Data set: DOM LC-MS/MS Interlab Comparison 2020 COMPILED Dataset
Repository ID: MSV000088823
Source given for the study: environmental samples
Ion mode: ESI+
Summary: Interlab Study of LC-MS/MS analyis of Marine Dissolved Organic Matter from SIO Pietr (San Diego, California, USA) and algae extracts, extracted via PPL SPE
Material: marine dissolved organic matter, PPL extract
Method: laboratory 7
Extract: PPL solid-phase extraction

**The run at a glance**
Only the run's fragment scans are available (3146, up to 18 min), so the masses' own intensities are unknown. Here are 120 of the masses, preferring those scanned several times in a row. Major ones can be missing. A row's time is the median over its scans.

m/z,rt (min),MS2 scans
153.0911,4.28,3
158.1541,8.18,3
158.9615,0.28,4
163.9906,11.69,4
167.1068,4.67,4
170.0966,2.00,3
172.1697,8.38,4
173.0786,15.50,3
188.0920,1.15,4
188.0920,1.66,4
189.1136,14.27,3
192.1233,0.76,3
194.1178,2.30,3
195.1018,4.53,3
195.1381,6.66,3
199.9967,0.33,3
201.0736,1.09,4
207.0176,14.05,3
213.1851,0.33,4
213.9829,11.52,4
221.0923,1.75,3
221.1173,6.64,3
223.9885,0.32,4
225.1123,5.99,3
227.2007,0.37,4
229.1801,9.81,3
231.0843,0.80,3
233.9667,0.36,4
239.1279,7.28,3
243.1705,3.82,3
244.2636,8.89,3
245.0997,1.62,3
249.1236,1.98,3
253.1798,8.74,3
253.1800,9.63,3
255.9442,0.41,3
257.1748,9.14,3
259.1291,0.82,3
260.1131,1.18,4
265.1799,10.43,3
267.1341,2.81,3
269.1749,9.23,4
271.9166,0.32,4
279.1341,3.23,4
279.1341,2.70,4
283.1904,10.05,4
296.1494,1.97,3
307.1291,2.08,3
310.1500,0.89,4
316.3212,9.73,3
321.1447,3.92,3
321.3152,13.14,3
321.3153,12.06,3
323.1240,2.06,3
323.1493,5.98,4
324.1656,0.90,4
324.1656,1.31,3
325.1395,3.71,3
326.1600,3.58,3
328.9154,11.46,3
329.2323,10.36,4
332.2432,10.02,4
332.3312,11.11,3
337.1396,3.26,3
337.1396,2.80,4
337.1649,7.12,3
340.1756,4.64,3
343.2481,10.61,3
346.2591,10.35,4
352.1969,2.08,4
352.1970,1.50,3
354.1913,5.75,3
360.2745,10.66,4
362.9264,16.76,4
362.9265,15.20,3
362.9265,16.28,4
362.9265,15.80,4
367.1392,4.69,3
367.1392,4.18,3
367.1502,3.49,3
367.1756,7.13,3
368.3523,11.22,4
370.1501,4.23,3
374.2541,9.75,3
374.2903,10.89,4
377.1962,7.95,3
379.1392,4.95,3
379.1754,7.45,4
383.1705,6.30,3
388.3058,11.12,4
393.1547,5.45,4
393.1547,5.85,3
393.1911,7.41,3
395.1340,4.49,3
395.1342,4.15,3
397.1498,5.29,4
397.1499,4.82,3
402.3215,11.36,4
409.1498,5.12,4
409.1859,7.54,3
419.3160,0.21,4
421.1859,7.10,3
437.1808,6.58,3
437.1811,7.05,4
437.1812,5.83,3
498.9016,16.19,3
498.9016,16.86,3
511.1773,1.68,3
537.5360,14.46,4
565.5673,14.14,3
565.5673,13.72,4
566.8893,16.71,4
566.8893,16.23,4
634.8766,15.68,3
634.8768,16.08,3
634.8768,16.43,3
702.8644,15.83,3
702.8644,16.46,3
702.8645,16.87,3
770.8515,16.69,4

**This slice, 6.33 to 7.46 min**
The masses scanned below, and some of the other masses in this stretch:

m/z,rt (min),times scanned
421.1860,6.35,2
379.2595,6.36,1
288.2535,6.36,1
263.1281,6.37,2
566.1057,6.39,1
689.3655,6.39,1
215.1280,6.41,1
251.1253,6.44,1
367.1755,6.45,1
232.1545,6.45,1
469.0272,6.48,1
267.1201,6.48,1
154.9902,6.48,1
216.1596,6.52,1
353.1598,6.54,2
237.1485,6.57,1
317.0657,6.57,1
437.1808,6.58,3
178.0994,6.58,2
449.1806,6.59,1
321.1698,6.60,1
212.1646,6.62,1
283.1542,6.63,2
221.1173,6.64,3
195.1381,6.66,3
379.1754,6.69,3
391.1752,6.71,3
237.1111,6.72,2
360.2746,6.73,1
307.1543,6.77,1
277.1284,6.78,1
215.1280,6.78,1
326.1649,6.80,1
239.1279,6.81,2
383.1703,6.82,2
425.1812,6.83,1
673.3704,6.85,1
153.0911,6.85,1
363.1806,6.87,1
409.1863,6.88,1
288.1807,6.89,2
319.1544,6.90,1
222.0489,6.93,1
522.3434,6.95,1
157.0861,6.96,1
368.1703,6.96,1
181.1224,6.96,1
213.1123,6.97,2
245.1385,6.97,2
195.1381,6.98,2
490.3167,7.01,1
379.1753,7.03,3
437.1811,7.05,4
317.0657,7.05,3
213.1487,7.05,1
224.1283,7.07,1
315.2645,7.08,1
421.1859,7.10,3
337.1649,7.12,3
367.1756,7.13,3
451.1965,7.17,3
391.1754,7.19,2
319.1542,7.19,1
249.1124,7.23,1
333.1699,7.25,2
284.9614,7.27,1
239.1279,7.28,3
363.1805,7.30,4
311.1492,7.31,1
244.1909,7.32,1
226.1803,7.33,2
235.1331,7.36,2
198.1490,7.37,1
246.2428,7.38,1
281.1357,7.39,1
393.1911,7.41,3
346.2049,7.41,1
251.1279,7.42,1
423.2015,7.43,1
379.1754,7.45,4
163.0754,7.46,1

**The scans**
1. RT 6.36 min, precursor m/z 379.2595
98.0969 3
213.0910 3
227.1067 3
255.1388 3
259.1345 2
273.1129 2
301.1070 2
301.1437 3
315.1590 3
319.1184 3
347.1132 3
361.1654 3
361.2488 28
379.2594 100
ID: Ion formula probably C21H35N2O4+. This scan alone may not settle the call. Estimated probability 0.71.
Peaks: m/z 98.0969 C6H12N+; m/z 361.2488 C21H33N2O3+; m/z 379.2594 C21H35N2O4+ precursor

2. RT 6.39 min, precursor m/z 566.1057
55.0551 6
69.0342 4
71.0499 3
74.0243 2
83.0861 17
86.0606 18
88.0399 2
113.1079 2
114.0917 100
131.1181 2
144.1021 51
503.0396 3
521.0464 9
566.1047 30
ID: Low-mass fragments fit 144.1021 C7H14NO2+, 114.0917 C6H12NO+, 86.0606 C4H8NO+, 83.0861 C6H11+.

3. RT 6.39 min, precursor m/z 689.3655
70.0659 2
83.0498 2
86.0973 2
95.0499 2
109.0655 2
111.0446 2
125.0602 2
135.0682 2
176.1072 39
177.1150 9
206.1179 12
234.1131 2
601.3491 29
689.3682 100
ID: Low-mass fragments fit 125.0602 C7H9O2+, 109.0655 C7H9O+, 95.0499 C6H7O+, 83.0498 C5H7O+. Formula candidates: C36H53N2O11+ 0.10.

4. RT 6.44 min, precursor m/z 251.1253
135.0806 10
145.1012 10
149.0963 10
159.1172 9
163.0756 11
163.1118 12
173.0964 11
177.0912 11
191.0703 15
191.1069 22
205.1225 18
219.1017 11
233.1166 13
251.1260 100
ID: Likely formula C12H20O4 ([M+Na]+, ion C12H20NaO4+). Estimated probability 0.87.
Peaks: m/z 135.0806 C9H11O+; m/z 145.1012 C11H13+; m/z 149.0963 C10H13O+; m/z 159.1172 C12H15+; m/z 163.0756 C10H11O2+; m/z 163.1118 C11H15O+; m/z 173.0964 C12H13O+; m/z 177.0912 C11H13O2+; m/z 191.1069 C12H15O2+; m/z 233.1166 C12H18NaO3+; m/z 251.1260 C12H20NaO4+ precursor

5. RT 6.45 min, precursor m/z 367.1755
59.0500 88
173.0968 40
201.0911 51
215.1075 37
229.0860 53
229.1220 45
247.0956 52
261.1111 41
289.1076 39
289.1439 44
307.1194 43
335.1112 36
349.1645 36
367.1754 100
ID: Likely formula C19H26O7 ([M+H]+, ion C19H27O7+). Estimated probability 0.81.
Peaks: m/z 59.0500 C3H7O+; m/z 173.0968 C12H13O+; m/z 201.0911 C13H13O2+; m/z 215.1075 C14H15O2+; m/z 289.1076 C16H17O5+; m/z 289.1439 C17H21O4+; m/z 307.1194 C16H19O6+; m/z 367.1754 C19H27O7+ precursor

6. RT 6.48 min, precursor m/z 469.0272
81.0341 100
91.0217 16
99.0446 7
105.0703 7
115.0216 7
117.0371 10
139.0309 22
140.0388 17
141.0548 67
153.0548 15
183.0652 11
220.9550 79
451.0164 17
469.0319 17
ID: Low-mass fragments fit 153.0548 C8H9O3+, 141.0548 C7H9O3+, 105.0703 C8H9+, 99.0446 C5H7O2+, 81.0341 C5H5O+.

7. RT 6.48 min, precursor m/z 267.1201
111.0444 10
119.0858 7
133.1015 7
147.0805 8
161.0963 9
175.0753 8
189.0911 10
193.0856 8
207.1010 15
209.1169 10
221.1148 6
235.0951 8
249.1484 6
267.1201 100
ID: Likely formula C12H20O5 ([M+Na]+, ion C12H20NaO5+). Estimated probability 0.73.
Peaks: m/z 111.0444 C6H7O2+; m/z 119.0858 C9H11+; m/z 133.1015 C10H13+; m/z 147.0805 C10H11O+; m/z 161.0963 C11H13O+; m/z 175.0753 C11H11O2+; m/z 189.0911 C12H13O2+; m/z 221.1148 C11H18NaO3+; m/z 235.0951 C11H16NaO4+; m/z 267.1201 C12H20NaO5+ precursor

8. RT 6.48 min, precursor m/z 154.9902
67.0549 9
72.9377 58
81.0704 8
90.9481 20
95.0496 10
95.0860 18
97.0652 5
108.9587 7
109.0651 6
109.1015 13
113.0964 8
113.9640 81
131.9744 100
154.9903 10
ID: Reads as inorganic or metal-containing ion. Estimated probability 0.80.

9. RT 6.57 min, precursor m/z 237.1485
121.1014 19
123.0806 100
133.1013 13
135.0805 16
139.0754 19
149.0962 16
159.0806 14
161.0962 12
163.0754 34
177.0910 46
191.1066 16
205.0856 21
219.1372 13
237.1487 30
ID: Likely formula C14H20O3 ([M+H]+, ion C14H21O3+). Estimated probability 0.85.
Peaks: m/z 121.1014 C9H13+; m/z 123.0806 C8H11O+; m/z 133.1013 C10H13+; m/z 135.0805 C9H11O+; m/z 139.0754 C8H11O2+; m/z 149.0962 C10H13O+; m/z 159.0806 C11H11O+; m/z 161.0962 C11H13O+; m/z 163.0754 C10H11O2+; m/z 177.0910 C11H13O2+; m/z 191.1066 C12H15O2+; m/z 237.1487 C14H21O3+ precursor

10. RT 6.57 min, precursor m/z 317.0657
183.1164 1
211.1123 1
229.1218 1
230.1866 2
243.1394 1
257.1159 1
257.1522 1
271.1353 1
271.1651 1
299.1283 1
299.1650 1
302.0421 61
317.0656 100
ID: Ion formula C16H13O7+; adduct and structure open.

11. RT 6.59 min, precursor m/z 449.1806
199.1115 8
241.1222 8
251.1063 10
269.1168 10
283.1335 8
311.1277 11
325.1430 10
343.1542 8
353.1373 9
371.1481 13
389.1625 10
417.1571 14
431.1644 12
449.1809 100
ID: Ion formula probably C23H29O9+. Estimated probability 0.90.
Peaks: m/z 241.1222 C16H17O2+; m/z 283.1335 C18H19O3+; m/z 343.1542 C20H23O5+; m/z 417.1571 C22H25O8+; m/z 449.1809 C23H29O9+ precursor

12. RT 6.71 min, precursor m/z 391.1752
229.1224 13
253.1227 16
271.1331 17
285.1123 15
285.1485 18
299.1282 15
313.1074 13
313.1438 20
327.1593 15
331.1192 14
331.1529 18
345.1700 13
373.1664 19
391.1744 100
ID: Ion formula C21H27O7+; adduct and structure open. Estimated probability 1.00.
Peaks: m/z 229.1224 C15H17O2+; m/z 253.1227 C17H17O2+; m/z 271.1331 C17H19O3+; m/z 285.1123 C17H17O4+; m/z 299.1282 C18H19O4+; m/z 313.1074 C18H17O5+; m/z 313.1438 C19H21O4+; m/z 327.1593 C20H23O4+; m/z 331.1192 C18H19O6+; m/z 345.1700 C20H25O5+; m/z 373.1664 C21H25O6+; m/z 391.1744 C21H27O7+ precursor

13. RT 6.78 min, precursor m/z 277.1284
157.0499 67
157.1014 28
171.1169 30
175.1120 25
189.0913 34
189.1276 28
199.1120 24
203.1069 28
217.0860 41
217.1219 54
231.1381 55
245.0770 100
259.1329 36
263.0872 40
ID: Ion formula probably C12H21O7+. Some main peaks are unassigned, so the spectrum may be mixed.

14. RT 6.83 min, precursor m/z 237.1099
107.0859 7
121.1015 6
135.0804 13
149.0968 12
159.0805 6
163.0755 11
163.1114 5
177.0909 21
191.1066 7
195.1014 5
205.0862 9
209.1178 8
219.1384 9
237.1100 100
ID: Likely formula C11H18O4 ([M+Na]+, ion C11H18NaO4+). Another ion of the same compound would help confirm this. Estimated probability 0.92.
Peaks: m/z 107.0859 C8H11+; m/z 121.1015 C9H13+; m/z 135.0804 C9H11O+; m/z 149.0968 C10H13O+; m/z 159.0805 C11H11O+; m/z 163.0755 C10H11O2+; m/z 163.1114 C11H15O+; m/z 177.0909 C11H13O2+; m/z 195.1014 C11H15O3+; m/z 237.1100 C11H18NaO4+ precursor

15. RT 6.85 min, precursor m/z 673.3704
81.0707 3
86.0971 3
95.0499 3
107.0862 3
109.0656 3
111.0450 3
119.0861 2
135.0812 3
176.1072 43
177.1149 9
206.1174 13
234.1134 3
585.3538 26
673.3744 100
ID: Low-mass fragments fit 135.0812 C9H11O+, 119.0861 C9H11+, 109.0656 C7H9O+, 107.0862 C8H11+, 95.0499 C6H7O+, 86.0971 C5H12N+.

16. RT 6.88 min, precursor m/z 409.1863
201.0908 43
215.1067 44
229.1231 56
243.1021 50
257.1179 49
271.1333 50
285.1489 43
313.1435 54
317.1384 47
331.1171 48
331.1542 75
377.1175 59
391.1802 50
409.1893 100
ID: Likely formula C21H28O8 ([M+H]+, ion C21H29O8+). Estimated probability 0.94.
Peaks: m/z 201.0908 C13H13O2+; m/z 215.1067 C14H15O2+; m/z 229.1231 C15H17O2+; m/z 243.1021 C15H15O3+; m/z 257.1179 C16H17O3+; m/z 271.1333 C17H19O3+; m/z 285.1489 C18H21O3+; m/z 331.1542 C19H23O5+; m/z 409.1893 C21H29O8+ precursor

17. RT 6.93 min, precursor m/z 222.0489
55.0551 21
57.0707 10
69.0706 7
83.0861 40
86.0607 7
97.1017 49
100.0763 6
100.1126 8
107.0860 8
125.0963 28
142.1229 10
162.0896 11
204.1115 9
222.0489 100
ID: Ion formula probably C8H17BrNO+. Estimated probability 0.65.
Peaks: m/z 55.0551 C4H7+; m/z 57.0707 C4H9+; m/z 69.0706 C5H9+; m/z 83.0861 C6H11+; m/z 86.0607 C4H8NO+; m/z 97.1017 C7H13+; m/z 100.0763 C5H10NO+; m/z 100.1126 C6H14N+; m/z 107.0860 C8H11+; m/z 142.1229 C8H16NO+; m/z 222.0489 C8H17BrNO+ precursor
Chance of each structure for C8H16BrNO [M+H]+: CCCCCC(Br)CC(N)=O (in silico), p=0.06; 8-bromooctanamide, NC(=O)CCCCCCCBr, p=0.04; not listed, p=0.90

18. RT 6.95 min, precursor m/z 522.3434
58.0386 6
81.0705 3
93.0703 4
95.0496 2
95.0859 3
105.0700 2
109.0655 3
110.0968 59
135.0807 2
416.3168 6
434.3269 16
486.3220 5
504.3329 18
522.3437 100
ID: Ion formula C29H48NO7+; adduct and structure open. Estimated probability 0.99.
Peaks: m/z 81.0705 C6H9+; m/z 93.0703 C7H9+; m/z 95.0496 C6H7O+; m/z 95.0859 C7H11+; m/z 105.0700 C8H9+; m/z 109.0655 C7H9O+; m/z 110.0968 C7H12N+; m/z 416.3168 C26H42NO3+; m/z 434.3269 C26H44NO4+; m/z 486.3220 C29H44NO5+; m/z 504.3329 C29H46NO6+; m/z 522.3437 C29H48NO7+ precursor

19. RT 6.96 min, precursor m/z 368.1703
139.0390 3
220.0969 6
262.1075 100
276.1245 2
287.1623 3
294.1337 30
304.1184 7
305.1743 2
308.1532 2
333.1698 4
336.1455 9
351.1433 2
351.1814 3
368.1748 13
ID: Ion formula C18H26NO7+; adduct and structure open. Estimated probability 1.00.
Peaks: m/z 220.0969 C12H14NO3+; m/z 262.1075 C14H16NO4+; m/z 294.1337 C15H20NO5+; m/z 304.1184 C16H18NO5+; m/z 336.1455 C17H22NO6+; m/z 368.1748 C18H26NO7+ precursor

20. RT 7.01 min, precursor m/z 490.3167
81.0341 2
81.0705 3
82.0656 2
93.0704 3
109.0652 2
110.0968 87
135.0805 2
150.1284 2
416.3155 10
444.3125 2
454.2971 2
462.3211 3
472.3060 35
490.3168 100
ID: Ion formula C28H44NO6+; adduct and structure open. Estimated probability 1.00.
Peaks: m/z 110.0968 C7H12N+; m/z 490.3168 C28H44NO6+ precursor
Chance of each structure for C28H43NO6 [M+H]+: Borrelidin, CC1CC(C)CC(C)C(O)C(C#N)=CC=CCC(C2CCCC2C(=O)O)OC(=O)CC(O)C(C)C1, p=0.14; not listed, p=0.86

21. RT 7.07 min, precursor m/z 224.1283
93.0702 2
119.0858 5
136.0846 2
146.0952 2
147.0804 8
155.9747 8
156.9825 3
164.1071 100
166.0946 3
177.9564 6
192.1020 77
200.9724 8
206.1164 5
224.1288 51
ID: Ion formula C12H18NO3+; adduct and structure open. Estimated probability 1.00.
Peaks: m/z 119.0858 C9H11+; m/z 147.0804 C10H11O+; m/z 164.1071 C10H14NO+; m/z 192.1020 C11H14NO2+; m/z 224.1288 C12H18NO3+ precursor

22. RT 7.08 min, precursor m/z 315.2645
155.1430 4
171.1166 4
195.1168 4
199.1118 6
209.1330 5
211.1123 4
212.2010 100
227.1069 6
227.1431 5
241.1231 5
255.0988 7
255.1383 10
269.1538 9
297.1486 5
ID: Likely formula C17H34N2O3 ([M+H]+, ion C17H35N2O3+). Estimated probability 0.90.
Peaks: m/z 155.1430 C10H19O+; m/z 171.1166 C13H15+; m/z 212.2010 C13H26NO+
Chance of each structure: 2-[3-(decanoylamino)propyl-dimethylazaniumyl]acetate, CCCCCCCCCC(=O)NCCC[N+](C)(C)CC(=O)[O-] as [M+H]+, p=0.29; carboxymethyl-[3-(decanoylamino)propyl]-dimethylazanium, CCCCCCCCCC(=O)NCCC[N+](C)(C)CC(=O)O as [M]+, p=0.10; not listed, p=0.61

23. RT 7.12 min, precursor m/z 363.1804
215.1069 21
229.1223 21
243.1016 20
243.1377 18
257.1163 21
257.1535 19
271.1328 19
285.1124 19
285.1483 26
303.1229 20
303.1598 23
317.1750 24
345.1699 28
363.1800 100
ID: Likely formula C20H26O6 ([M+H]+, ion C20H27O6+). Estimated probability 0.90.
Peaks: m/z 215.1069 C14H15O2+; m/z 229.1223 C15H17O2+; m/z 243.1016 C15H15O3+; m/z 285.1124 C17H17O4+; m/z 303.1229 C17H19O5+; m/z 303.1598 C18H23O4+; m/z 317.1750 C19H25O4+; m/z 345.1699 C20H25O5+; m/z 363.1800 C20H27O6+ precursor

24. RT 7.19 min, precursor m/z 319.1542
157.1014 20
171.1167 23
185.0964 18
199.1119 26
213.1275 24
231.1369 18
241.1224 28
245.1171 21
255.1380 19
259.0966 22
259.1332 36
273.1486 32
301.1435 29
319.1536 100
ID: Ion formula C18H23O5+; adduct and structure open. Estimated probability 1.00.
Peaks: m/z 157.1014 C12H13+; m/z 171.1167 C13H15+; m/z 185.0964 C13H13O+; m/z 199.1119 C14H15O+; m/z 213.1275 C15H17O+; m/z 241.1224 C16H17O2+; m/z 255.1380 C17H19O2+; m/z 259.0966 C15H15O4+; m/z 259.1332 C16H19O3+; m/z 273.1486 C17H21O3+; m/z 301.1435 C18H21O4+; m/z 319.1536 C18H23O5+ precursor

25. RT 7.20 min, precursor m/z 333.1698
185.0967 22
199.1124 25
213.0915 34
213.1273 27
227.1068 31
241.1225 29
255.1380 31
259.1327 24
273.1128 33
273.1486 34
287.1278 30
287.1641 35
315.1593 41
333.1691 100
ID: Ion formula C19H25O5+; adduct and structure open. Estimated probability 1.00.
Peaks: m/z 185.0967 C13H13O+; m/z 199.1124 C14H15O+; m/z 213.0915 C14H13O2+; m/z 213.1273 C15H17O+; m/z 227.1068 C15H15O2+; m/z 241.1225 C16H17O2+; m/z 255.1380 C17H19O2+; m/z 273.1128 C16H17O4+; m/z 273.1486 C17H21O3+; m/z 287.1278 C17H19O4+; m/z 315.1593 C19H23O4+; m/z 333.1691 C19H25O5+ precursor

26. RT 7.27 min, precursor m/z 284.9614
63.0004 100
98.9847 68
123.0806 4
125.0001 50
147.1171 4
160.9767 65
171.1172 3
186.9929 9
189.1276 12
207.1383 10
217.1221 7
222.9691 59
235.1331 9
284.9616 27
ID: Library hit: Tris(2-chloroethyl) phosphate; C6H12Cl3O4P; [M+H]+; P(=O)(OCCCl)(OCCCl)OCCCl. (Organic acids and derivatives / Organic phosphoric acids and derivatives)

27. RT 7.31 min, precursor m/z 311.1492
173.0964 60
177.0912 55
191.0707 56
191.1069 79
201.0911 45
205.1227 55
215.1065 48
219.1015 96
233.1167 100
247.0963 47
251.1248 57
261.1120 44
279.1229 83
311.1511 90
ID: Likely formula C16H22O6 ([M+H]+, ion C16H23O6+). Estimated probability 0.92.
Peaks: m/z 173.0964 C12H13O+; m/z 177.0912 C11H13O2+; m/z 191.0707 C11H11O3+; m/z 191.1069 C12H15O2+; m/z 201.0911 C13H13O2+; m/z 205.1227 C13H17O2+; m/z 215.1065 C14H15O2+; m/z 219.1015 C13H15O3+; m/z 279.1229 C15H19O5+; m/z 311.1511 C16H23O6+ precursor

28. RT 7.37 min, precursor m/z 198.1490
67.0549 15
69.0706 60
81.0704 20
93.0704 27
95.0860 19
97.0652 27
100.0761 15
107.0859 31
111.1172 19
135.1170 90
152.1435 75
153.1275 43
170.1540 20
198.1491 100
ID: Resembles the [M+H-H2O]+ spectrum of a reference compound (CCCC(C)CC(CN)CC(=O)O, m/z 170.1539); the precursor differs by +CO. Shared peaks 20, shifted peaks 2. Ion formula C11H20NO2+. The link is tentative.
Peaks: m/z 67.0549 C5H7+; m/z 69.0706 C5H9+; m/z 81.0704 C6H9+; m/z 93.0704 C7H9+; m/z 95.0860 C7H11+; m/z 97.0652 C6H9O+; m/z 100.0761 C5H10NO+; m/z 107.0859 C8H11+; m/z 135.1170 C10H15+; m/z 152.1435 C10H18N+; m/z 153.1275 C10H17O+; m/z 170.1540 C10H20NO+; m/z 198.1491 C11H20NO2+ precursor

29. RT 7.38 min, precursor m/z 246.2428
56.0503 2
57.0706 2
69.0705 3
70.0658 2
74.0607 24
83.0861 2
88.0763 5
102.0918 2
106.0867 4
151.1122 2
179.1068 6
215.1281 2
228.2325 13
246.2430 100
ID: Likely formula C14H31NO2 ([M+H]+, ion C14H32NO2+). Estimated probability 0.91. Class: Organonitrogen compounds.
Peaks: m/z 56.0503 C3H6N+; m/z 57.0706 C4H9+; m/z 69.0705 C5H9+; m/z 70.0658 C4H8N+; m/z 74.0607 C3H8NO+; m/z 83.0861 C6H11+; m/z 88.0763 C4H10NO+; m/z 102.0918 C5H12NO+; m/z 106.0867 C4H12NO2+; m/z 228.2325 C14H30NO+; m/z 246.2430 C14H32NO2+ precursor
Chance of each structure for C14H31NO2 [M+H]+: 2-(2-hydroxyethylamino)dodecan-1-ol, CCCCCCCCCCC(CO)NCCO, p=0.34; 1-(2-hydroxyethylamino)dodecan-2-ol, CCCCCCCCCCC(O)CNCCO, p=0.09; not listed, p=0.57

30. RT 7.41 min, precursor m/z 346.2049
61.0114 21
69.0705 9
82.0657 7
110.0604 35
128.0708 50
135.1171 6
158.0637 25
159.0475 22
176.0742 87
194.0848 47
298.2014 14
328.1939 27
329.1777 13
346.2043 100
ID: Ion formula probably C17H32NO4S+. Estimated probability 0.87.
Peaks: m/z 61.0114 C2H5S+; m/z 69.0705 C5H9+; m/z 82.0657 C5H8N+; m/z 110.0604 C6H8NO+; m/z 128.0708 C6H10NO2+; m/z 135.1171 C10H15+; m/z 158.0637 C7H12NOS+; m/z 159.0475 C7H11O2S+; m/z 176.0742 C7H14NO2S+; m/z 194.0848 C7H16NO3S+; m/z 298.2014 C16H28NO4+; m/z 346.2043 C17H32NO4S+ precursor

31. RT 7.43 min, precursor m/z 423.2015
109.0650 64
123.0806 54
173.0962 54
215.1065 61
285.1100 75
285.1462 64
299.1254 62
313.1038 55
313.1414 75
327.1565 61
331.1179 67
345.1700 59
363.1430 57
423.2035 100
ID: Ion formula C22H31O8+; adduct and structure open. This scan alone may not settle the call.

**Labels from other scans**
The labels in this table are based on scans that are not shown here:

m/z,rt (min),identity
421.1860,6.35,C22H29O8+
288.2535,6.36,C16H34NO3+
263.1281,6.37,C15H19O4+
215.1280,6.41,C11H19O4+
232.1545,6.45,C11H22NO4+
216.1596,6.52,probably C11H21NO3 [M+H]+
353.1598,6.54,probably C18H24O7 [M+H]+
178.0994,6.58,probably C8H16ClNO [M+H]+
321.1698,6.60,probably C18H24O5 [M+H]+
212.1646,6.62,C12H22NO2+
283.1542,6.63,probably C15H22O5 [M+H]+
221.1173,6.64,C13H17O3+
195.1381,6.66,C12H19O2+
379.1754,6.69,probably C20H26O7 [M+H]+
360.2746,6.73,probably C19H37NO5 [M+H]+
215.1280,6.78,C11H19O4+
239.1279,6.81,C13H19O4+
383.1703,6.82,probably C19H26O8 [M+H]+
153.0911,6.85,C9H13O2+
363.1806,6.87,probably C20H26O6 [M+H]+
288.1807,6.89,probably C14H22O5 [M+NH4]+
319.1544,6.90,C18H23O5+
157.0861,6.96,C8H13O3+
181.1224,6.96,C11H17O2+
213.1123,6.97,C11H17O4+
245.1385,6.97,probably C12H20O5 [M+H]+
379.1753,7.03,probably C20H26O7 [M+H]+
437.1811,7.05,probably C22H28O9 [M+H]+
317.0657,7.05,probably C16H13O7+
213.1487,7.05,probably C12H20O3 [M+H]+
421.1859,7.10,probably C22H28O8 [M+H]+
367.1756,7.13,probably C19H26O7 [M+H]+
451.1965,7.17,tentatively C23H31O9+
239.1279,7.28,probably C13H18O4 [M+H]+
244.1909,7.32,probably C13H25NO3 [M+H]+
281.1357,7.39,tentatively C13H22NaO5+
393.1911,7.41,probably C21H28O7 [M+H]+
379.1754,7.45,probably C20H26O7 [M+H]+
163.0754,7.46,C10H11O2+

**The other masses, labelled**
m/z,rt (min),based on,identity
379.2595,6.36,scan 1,tentatively C21H35N2O4+
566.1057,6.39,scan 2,unknown
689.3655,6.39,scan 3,unknown
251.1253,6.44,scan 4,probably C12H20O4 [M+Na]+
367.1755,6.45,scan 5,probably C19H26O7 [M+H]+
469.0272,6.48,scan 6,unknown
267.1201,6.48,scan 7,probably C12H20O5 [M+Na]+
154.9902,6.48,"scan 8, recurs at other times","probably an inorganic or metal-containing ion (perhaps background, or a peak's tail)"
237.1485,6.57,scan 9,probably C14H20O3 [M+H]+
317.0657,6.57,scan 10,probably C16H13O7+
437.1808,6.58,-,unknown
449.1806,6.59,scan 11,tentatively C23H29O9+
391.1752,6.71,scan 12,C21H27O7+
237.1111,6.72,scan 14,probably C11H18O4 [M+Na]+
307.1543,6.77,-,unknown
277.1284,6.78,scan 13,tentatively C12H21O7+ (the spectrum may be mixed)
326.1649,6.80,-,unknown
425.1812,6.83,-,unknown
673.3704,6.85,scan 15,unknown
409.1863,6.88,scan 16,probably C21H28O8 [M+H]+
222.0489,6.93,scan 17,tentatively C8H17BrNO+
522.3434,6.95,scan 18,C29H48NO7+
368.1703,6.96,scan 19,C18H26NO7+
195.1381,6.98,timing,probably [M+H-H2O]+ of the molecule that gives 213.1487 (C12H20O3)
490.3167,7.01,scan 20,C28H44NO6+
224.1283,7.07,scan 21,C12H18NO3+
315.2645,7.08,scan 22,probably C17H34N2O3 [M+H]+
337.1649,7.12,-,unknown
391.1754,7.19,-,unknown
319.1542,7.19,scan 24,C18H23O5+
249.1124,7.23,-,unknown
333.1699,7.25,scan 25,C19H25O5+
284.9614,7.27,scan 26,"putatively Tris(2-chloroethyl) phosphate, C6H12Cl3O4P [M+H]+, usually a lab contaminant"
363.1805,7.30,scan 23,probably C20H26O6 [M+H]+
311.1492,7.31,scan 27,probably C16H22O6 [M+H]+
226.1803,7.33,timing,probably [M+H-H2O]+ of the molecule that gives 244.1909 (C13H25NO3)
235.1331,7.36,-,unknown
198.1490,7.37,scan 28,C11H20NO2+
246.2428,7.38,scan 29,probably C14H31NO2 [M+H]+
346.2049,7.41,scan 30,tentatively C17H32NO4S+
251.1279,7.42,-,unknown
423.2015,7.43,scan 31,probably C22H31O8+

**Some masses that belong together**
- At 7.05 min, 2 masses probably come from one molecule, C12H20O3: 213.1487 [M+H]+ and 195.1381 [M+H-H2O]+.
- At 7.32 min, 2 masses probably come from one molecule, C13H25NO3: 244.1909 [M+H]+ and 226.1803 [M+H-H2O]+.